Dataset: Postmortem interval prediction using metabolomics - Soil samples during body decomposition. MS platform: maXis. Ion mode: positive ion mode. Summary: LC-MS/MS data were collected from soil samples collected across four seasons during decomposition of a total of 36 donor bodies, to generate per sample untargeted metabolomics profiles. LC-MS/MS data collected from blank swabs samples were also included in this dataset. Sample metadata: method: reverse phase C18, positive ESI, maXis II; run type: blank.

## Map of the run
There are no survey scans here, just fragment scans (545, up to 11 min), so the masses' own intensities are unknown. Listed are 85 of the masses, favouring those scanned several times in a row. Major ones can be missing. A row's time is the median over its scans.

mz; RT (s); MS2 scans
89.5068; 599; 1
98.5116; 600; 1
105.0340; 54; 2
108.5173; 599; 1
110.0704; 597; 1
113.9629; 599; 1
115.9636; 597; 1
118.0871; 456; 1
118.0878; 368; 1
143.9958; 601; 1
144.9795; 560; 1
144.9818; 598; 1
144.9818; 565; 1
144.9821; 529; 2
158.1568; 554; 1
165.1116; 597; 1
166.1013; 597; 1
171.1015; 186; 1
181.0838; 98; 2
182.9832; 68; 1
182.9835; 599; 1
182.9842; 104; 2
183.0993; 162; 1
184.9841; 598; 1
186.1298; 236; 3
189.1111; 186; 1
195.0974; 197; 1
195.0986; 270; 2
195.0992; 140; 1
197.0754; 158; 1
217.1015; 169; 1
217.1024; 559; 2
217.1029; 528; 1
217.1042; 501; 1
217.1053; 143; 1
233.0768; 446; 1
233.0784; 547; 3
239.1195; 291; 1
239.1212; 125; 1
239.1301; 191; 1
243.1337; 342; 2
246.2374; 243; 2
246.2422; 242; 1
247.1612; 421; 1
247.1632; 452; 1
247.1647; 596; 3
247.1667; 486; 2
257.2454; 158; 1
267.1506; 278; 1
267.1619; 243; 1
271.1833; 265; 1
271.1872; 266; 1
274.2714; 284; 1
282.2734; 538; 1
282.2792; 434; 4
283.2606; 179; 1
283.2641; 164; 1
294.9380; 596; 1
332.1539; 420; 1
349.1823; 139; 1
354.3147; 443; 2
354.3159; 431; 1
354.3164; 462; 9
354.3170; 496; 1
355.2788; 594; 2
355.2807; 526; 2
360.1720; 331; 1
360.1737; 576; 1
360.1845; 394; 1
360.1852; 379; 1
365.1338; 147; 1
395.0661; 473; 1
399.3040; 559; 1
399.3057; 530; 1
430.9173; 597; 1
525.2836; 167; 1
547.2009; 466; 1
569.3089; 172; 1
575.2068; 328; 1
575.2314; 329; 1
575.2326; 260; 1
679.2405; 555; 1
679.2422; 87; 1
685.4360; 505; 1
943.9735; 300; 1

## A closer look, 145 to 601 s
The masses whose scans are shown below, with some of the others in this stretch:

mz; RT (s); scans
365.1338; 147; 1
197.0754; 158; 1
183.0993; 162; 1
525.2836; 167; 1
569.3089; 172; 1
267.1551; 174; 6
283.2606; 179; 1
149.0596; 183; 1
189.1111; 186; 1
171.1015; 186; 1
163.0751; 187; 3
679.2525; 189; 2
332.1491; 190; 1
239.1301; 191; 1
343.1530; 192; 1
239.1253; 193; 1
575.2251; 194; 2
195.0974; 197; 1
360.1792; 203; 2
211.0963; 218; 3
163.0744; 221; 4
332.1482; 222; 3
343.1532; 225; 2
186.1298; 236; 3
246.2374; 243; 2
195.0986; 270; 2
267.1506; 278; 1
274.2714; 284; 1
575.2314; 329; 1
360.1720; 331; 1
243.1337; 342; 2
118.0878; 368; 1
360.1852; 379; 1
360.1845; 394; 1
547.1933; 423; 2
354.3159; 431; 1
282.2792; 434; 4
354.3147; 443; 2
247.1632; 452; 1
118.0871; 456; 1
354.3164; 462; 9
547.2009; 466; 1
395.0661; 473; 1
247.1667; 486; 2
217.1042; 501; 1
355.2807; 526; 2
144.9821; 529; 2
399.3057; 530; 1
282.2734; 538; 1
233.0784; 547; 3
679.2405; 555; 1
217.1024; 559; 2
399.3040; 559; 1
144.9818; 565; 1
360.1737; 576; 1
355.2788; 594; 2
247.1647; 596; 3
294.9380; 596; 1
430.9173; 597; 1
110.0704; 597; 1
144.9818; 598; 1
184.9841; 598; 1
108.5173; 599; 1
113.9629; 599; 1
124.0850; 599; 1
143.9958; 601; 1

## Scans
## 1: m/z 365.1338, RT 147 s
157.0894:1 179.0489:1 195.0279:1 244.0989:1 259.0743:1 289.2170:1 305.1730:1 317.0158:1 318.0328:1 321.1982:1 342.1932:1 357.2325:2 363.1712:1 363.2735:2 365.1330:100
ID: Best ion formula, uncertain: C20H22NaO5+. This ion alone may not settle the call.

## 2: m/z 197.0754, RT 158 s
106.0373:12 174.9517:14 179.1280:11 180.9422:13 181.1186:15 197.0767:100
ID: The ion is C8H14NaO4+. This ion alone may not settle the call.

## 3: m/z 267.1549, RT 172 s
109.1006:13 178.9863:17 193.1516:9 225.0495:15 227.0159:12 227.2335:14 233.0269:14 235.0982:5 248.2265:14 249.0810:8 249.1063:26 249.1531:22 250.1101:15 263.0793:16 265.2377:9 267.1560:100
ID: Best ion formula, uncertain: C13H24NaO4+. This scan alone may not settle the call. Some main peaks are unassigned, so the spectrum may be mixed.

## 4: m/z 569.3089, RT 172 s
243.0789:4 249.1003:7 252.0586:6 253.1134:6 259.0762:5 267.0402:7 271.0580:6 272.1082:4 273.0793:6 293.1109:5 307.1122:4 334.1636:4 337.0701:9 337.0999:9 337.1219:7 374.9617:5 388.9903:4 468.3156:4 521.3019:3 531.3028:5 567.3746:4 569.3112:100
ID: Best ion formula, uncertain: C24H50NaO13+. This ion alone may not settle the call.

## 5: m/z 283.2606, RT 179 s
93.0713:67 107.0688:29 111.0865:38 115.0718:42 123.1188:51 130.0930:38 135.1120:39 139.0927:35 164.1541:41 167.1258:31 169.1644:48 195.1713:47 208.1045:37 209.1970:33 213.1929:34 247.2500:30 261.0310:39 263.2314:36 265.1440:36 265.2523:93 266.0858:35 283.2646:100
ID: Best ion formula, uncertain: C18H35O2+. Some main peaks are unassigned, so the spectrum may be mixed.

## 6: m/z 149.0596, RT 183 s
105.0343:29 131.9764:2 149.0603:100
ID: The ion is C9H9O2+. This scan alone may not settle the call.
Annotated peaks: 149.0603: C9H9O2+ (precursor); 105.0343: C7H5O+ loss of C2H4O
Candidates, with the chance of each: Cinnamic acid, O=C(O)C=Cc1ccccc1 as [M+H]+: 0.21; Vinyl benzoate, C=COC(=O)c1ccccc1 as [M+H]+: 0.07; 2-Hydroxyethyl benzoate, O=C(OCCO)c1ccccc1 as [M+H-H2O]+: 0.05; 2-phenyl-1,3-dioxolan-2-ol, OC1(c2ccccc2)OCCO1 as [M+H-H2O]+: 0.03; something else: 0.64

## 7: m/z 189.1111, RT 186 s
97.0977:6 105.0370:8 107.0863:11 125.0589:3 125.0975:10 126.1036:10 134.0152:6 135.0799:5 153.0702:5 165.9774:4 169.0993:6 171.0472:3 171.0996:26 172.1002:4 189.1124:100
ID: Likely formula C9H16O4 ([M+H]+, ion C9H17O4+).
Annotated peaks: 189.1124: C9H17O4+ (precursor); 171.0996: C9H15O3+ loss of H2O; 135.0799: C9H11O+ loss of 3 H2O; 125.0975: C8H13O+ loss of CH2O2 + H2O; 125.0589: C7H9O2+; 107.0863: C8H11+
Candidates for C9H16O4 [M+H]+, with the chance of each: Azelaic acid, O=C(O)CCCCCCCC(=O)O: 0.21; 7-(1,2,4-trioxolan-3-yl)heptanal, O=CCCCCCCC1OCOO1: 0.04; something else: 0.75

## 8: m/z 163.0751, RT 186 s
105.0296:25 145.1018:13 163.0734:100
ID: The ion is C10H11O2+. This scan alone may not settle the call.

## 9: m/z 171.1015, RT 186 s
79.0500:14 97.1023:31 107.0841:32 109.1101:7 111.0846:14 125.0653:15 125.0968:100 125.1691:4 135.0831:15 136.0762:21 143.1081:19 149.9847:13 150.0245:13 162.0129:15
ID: Likely formula C9H14O3 ([M+H]+, ion C9H15O3+). This scan alone may not settle the call.
Annotated peaks: 143.1081: C8H15O2+ loss of CO; 125.0968: C8H13O+ loss of CH2O2; 107.0841: C8H11+ loss of CH2O2 + H2O; 97.1023: C7H13+ loss of C2H2O3
Candidates, with the chance of each: 3,3,6,6-tetramethyloxane-2,5-dione, CC1(C)CC(=O)C(C)(C)OC1=O as [M+H]+: 0.04; 2,2-dimethyl-4-oxocyclohexane-1-carboxylic acid, CC1(C)CC(=O)CCC1C(=O)O as [M+H]+: 0.04; Azelaic acid, O=C(O)CCCCCCCC(=O)O as [M+H-H2O]+: 0.03; 1,2,2-trimethyl-3-oxocyclopentane-1-carboxylic acid, CC1(C)C(=O)CCC1(C)C(=O)O as [M+H]+: 0.03; something else: 0.86

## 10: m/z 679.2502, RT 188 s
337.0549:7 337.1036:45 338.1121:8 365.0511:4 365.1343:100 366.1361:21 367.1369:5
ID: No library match. Tentative formulas, best first: C40H39O10+, score 0.21.

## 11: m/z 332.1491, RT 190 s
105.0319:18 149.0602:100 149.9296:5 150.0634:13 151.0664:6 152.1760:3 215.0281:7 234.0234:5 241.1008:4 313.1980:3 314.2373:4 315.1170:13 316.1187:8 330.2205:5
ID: Likely Diethylene glycol dibenzoate, O=C(OCCOCCOC(=O)c1ccccc1)c1ccccc1 (C18H18O5, [M+NH4]+). Class: Benzene and substituted derivatives. This scan alone may not settle the call.
Annotated peaks: 316.1187: C17H18NO5+ loss of CH4; 149.0602: C9H9O2+ (*CCOC(=O)c1ccccc1); 105.0319: C7H5O+ benzoyl
Candidates for C18H18O5 [M+NH4]+, with the chance of each: Diethylene glycol dibenzoate, O=C(OCCOCCOC(=O)c1ccccc1)c1ccccc1: 0.85; something else: 0.15

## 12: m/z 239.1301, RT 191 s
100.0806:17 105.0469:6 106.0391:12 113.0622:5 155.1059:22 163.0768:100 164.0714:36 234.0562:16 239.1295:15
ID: Likely formula C13H18O4 ([M+H]+, ion C13H19O4+). This scan alone may not settle the call.
Annotated peaks: 239.1295: C13H19O4+ (precursor); 163.0768: C10H11O2+ loss of C3H8O2; 155.1059: C9H15O2+ loss of C4H4O2
Candidates for C13H18O4 [M+H]+, with the chance of each: 1-(2-hydroxypropoxy)propan-2-yl benzoate, CC(O)COCC(C)OC(=O)c1ccccc1: 0.29; 3-(3-hydroxypropoxy)propyl benzoate, O=C(OCCCOCCCO)c1ccccc1: 0.10; 2-(2-hydroxypropoxy)propyl benzoate, CC(O)COC(C)COC(=O)c1ccccc1: 0.05; 1-(1-hydroxypropan-2-yloxy)propan-2-yl benzoate, CC(CO)OCC(C)OC(=O)c1ccccc1: 0.05; 2-(1-hydroxypropan-2-yloxy)propyl benzoate, CC(CO)OC(C)COC(=O)c1ccccc1: 0.03; something else: 0.48

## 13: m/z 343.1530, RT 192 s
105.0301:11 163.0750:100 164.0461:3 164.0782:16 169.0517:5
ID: Likely Di(propylene glycol) dibenzoate, CC(COCC(C)OC(=O)c1ccccc1)OC(=O)c1ccccc1 or a close isomer (C20H22O5, [M+H]+). This scan alone may not settle the call.
Annotated peaks: 163.0750: C10H11O2+ loss of C10H12O3
Candidates for C20H22O5 [M+H]+, with the chance of each: Di(propylene glycol) dibenzoate, CC(COCC(C)OC(=O)c1ccccc1)OC(=O)c1ccccc1: 0.47; 3-(3-benzoyloxypropoxy)propyl benzoate, O=C(OCCCOCCCOC(=O)c1ccccc1)c1ccccc1: 0.07; 2-(2-benzoyloxypropoxy)propyl benzoate, CC(COC(=O)c1ccccc1)OCC(C)OC(=O)c1ccccc1: 0.07; something else: 0.39

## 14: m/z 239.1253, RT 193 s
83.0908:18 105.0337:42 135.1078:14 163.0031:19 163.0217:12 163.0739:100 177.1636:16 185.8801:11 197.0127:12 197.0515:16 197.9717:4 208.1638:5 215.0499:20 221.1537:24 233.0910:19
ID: The ion is C13H19O4+. This scan alone may not settle the call. Some main peaks are unassigned, so the spectrum may be mixed.

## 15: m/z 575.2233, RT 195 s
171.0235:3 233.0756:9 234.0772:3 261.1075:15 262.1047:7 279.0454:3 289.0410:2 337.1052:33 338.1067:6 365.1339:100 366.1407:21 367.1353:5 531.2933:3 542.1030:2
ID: Likely formula C31H36O9 ([M+Na]+, ion C31H36NaO9+).
Annotated peaks: 261.1075: C13H18NaO4+; 233.0756: C11H14NaO4+

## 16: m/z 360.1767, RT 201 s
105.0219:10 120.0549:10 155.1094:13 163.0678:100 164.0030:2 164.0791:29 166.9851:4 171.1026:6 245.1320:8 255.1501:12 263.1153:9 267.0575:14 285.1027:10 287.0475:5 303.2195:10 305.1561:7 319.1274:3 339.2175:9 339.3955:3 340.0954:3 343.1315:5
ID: Best ion formula, uncertain: C20H26NO5+. This scan alone may not settle the call. Some main peaks are unassigned, so the spectrum may be mixed.

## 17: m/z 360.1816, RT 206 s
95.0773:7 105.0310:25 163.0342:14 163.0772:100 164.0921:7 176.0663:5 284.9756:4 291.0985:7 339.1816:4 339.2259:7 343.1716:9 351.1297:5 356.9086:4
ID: [M+NH4]+ of C20H22O5; best candidate, uncertain: Di(propylene glycol) dibenzoate, CC(COCC(C)OC(=O)c1ccccc1)OC(=O)c1ccccc1. This scan alone may not settle the call.
Annotated peaks: 164.0921: C6H14NO4+ loss of C14H12O; 163.0772: C10H11O2+ loss of C10H15NO3
Candidates for C20H22O5 [M+NH4]+, with the chance of each: Di(propylene glycol) dibenzoate, CC(COCC(C)OC(=O)c1ccccc1)OC(=O)c1ccccc1: 0.56; 2-(2-benzoyloxypropoxy)propyl benzoate, CC(COC(=O)c1ccccc1)OCC(C)OC(=O)c1ccccc1: 0.10; 2-(1-benzoyloxypropan-2-yloxy)propyl benzoate, CC(COC(=O)c1ccccc1)OC(C)COC(=O)c1ccccc1: 0.05; 3-(3-benzoyloxypropoxy)propyl benzoate, O=C(OCCCOCCCOC(=O)c1ccccc1)c1ccccc1: 0.04; something else: 0.25

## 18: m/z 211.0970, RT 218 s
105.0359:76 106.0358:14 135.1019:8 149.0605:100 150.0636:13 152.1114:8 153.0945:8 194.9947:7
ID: The ion is C11H15O4+. This scan alone may not settle the call.

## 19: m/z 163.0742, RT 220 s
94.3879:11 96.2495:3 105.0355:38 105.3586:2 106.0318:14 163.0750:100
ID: Best ion formula, uncertain: C10H11O2+. This scan alone may not settle the call.

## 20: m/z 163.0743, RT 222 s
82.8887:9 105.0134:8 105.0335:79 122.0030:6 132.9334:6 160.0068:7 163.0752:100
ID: Likely formula C10H10O2 ([M+H]+, ion C10H11O2+).
Annotated peaks: 163.0752: C10H11O2+ (precursor); 105.0335: C7H5O+ loss of C3H6O
Candidates for C10H10O2 [M+H]+, with the chance of each: Allyl benzoate, C=CCOC(=O)c1ccccc1: 0.43; Benzoylacetone, CC(=O)CC(=O)c1ccccc1: 0.04; something else: 0.53

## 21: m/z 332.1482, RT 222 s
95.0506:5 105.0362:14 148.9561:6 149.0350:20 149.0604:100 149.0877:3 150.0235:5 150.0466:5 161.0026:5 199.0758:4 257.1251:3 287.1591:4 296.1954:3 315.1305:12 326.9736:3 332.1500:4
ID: The ion is C18H22NO5+. This scan alone may not settle the call.
Annotated peaks: 332.1500: C18H22NO5+ (precursor); 199.0758: C13H11O2+ loss of C5H11NO3; 149.0604: C9H9O2+ loss of C9H13NO3; 95.0506: C6H7O+

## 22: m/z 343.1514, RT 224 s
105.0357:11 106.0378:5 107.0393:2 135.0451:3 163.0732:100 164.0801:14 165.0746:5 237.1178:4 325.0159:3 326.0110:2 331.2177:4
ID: The ion is C20H23O5+. This scan alone may not settle the call. Some main peaks are unassigned, so the spectrum may be mixed.

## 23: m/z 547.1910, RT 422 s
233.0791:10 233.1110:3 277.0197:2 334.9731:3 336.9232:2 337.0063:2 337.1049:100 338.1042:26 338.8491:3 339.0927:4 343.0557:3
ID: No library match. Tentative formulas, best first: C26H31N2O11+, score 0.09.

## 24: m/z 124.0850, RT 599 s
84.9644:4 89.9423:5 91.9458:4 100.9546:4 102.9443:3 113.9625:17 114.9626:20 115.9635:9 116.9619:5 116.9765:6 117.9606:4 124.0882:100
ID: Reads as inorganic or metal-containing ion. This scan alone may not settle the call.

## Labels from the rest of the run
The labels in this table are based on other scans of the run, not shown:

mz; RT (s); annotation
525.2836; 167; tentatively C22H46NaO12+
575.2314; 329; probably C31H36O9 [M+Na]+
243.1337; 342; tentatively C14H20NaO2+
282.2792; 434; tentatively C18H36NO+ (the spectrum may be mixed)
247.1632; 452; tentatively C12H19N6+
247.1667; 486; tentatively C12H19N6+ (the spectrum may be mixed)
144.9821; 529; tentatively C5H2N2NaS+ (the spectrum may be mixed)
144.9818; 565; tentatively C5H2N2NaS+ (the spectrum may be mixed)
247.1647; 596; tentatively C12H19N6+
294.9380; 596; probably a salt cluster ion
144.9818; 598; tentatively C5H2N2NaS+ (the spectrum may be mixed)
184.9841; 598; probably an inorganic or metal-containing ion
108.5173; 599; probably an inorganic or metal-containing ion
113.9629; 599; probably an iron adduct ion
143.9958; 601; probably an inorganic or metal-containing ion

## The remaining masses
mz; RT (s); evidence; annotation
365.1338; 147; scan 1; tentatively C20H22NaO5+
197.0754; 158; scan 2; probably C8H14NaO4+
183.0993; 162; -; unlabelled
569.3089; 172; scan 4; tentatively C24H50NaO13+
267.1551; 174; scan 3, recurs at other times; tentatively C13H24NaO4+ (the spectrum may be mixed) (perhaps background, or a peak's tail)
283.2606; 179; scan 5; tentatively C18H35O2+ (the spectrum may be mixed)
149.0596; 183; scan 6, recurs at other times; probably C9H9O2+ (perhaps background, or a peak's tail)
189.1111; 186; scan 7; probably C9H16O4 [M+H]+
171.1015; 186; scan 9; probably C9H14O3 [M+H]+
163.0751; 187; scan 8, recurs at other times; probably C10H11O2+ (perhaps background, or a peak's tail)
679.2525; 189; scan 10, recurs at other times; unlabelled (perhaps background, or a peak's tail)
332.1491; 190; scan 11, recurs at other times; likely Diethylene glycol dibenzoate, C18H18O5 [M+NH4]+, usually a lab contaminant (perhaps background, or a peak's tail)
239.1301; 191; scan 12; probably C13H18O4 [M+H]+
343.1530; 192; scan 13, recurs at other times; likely Di(propylene glycol) dibenzoate or an isomer, C20H22O5 [M+H]+, usually a lab contaminant (perhaps background, or a peak's tail)
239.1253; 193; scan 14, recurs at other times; probably C13H19O4+ (the spectrum may be mixed) (perhaps background, or a peak's tail)
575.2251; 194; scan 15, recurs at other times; probably C31H36O9 [M+Na]+ (perhaps background, or a peak's tail)
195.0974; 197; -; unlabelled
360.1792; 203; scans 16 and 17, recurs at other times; tentatively Di(propylene glycol) dibenzoate, C20H22O5 [M+NH4]+, usually a lab contaminant (perhaps background, or a peak's tail)
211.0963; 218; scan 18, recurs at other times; probably C11H15O4+ (perhaps background, or a peak's tail)
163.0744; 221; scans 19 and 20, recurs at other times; probably C10H10O2 [M+H]+ (perhaps background, or a peak's tail)
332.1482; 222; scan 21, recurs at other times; probably C18H22NO5+ (perhaps background, or a peak's tail)
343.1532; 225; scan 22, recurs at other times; probably C20H23O5+ (the spectrum may be mixed) (perhaps background, or a peak's tail)
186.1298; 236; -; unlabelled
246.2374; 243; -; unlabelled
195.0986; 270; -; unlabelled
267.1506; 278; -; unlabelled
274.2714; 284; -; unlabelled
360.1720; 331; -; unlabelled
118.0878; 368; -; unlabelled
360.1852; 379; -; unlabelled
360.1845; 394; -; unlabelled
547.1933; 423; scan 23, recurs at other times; unlabelled (perhaps background, or a peak's tail)
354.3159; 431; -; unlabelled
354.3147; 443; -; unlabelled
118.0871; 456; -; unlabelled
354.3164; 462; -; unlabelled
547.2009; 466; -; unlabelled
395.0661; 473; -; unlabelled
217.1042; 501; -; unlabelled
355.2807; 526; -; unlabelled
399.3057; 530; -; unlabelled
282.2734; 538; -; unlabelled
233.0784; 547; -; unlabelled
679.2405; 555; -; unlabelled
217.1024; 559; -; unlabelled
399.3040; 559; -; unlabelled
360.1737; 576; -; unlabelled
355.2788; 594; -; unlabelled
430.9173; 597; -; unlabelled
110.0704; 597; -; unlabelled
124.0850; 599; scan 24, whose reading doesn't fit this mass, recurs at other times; unlabelled (perhaps background, or a peak's tail)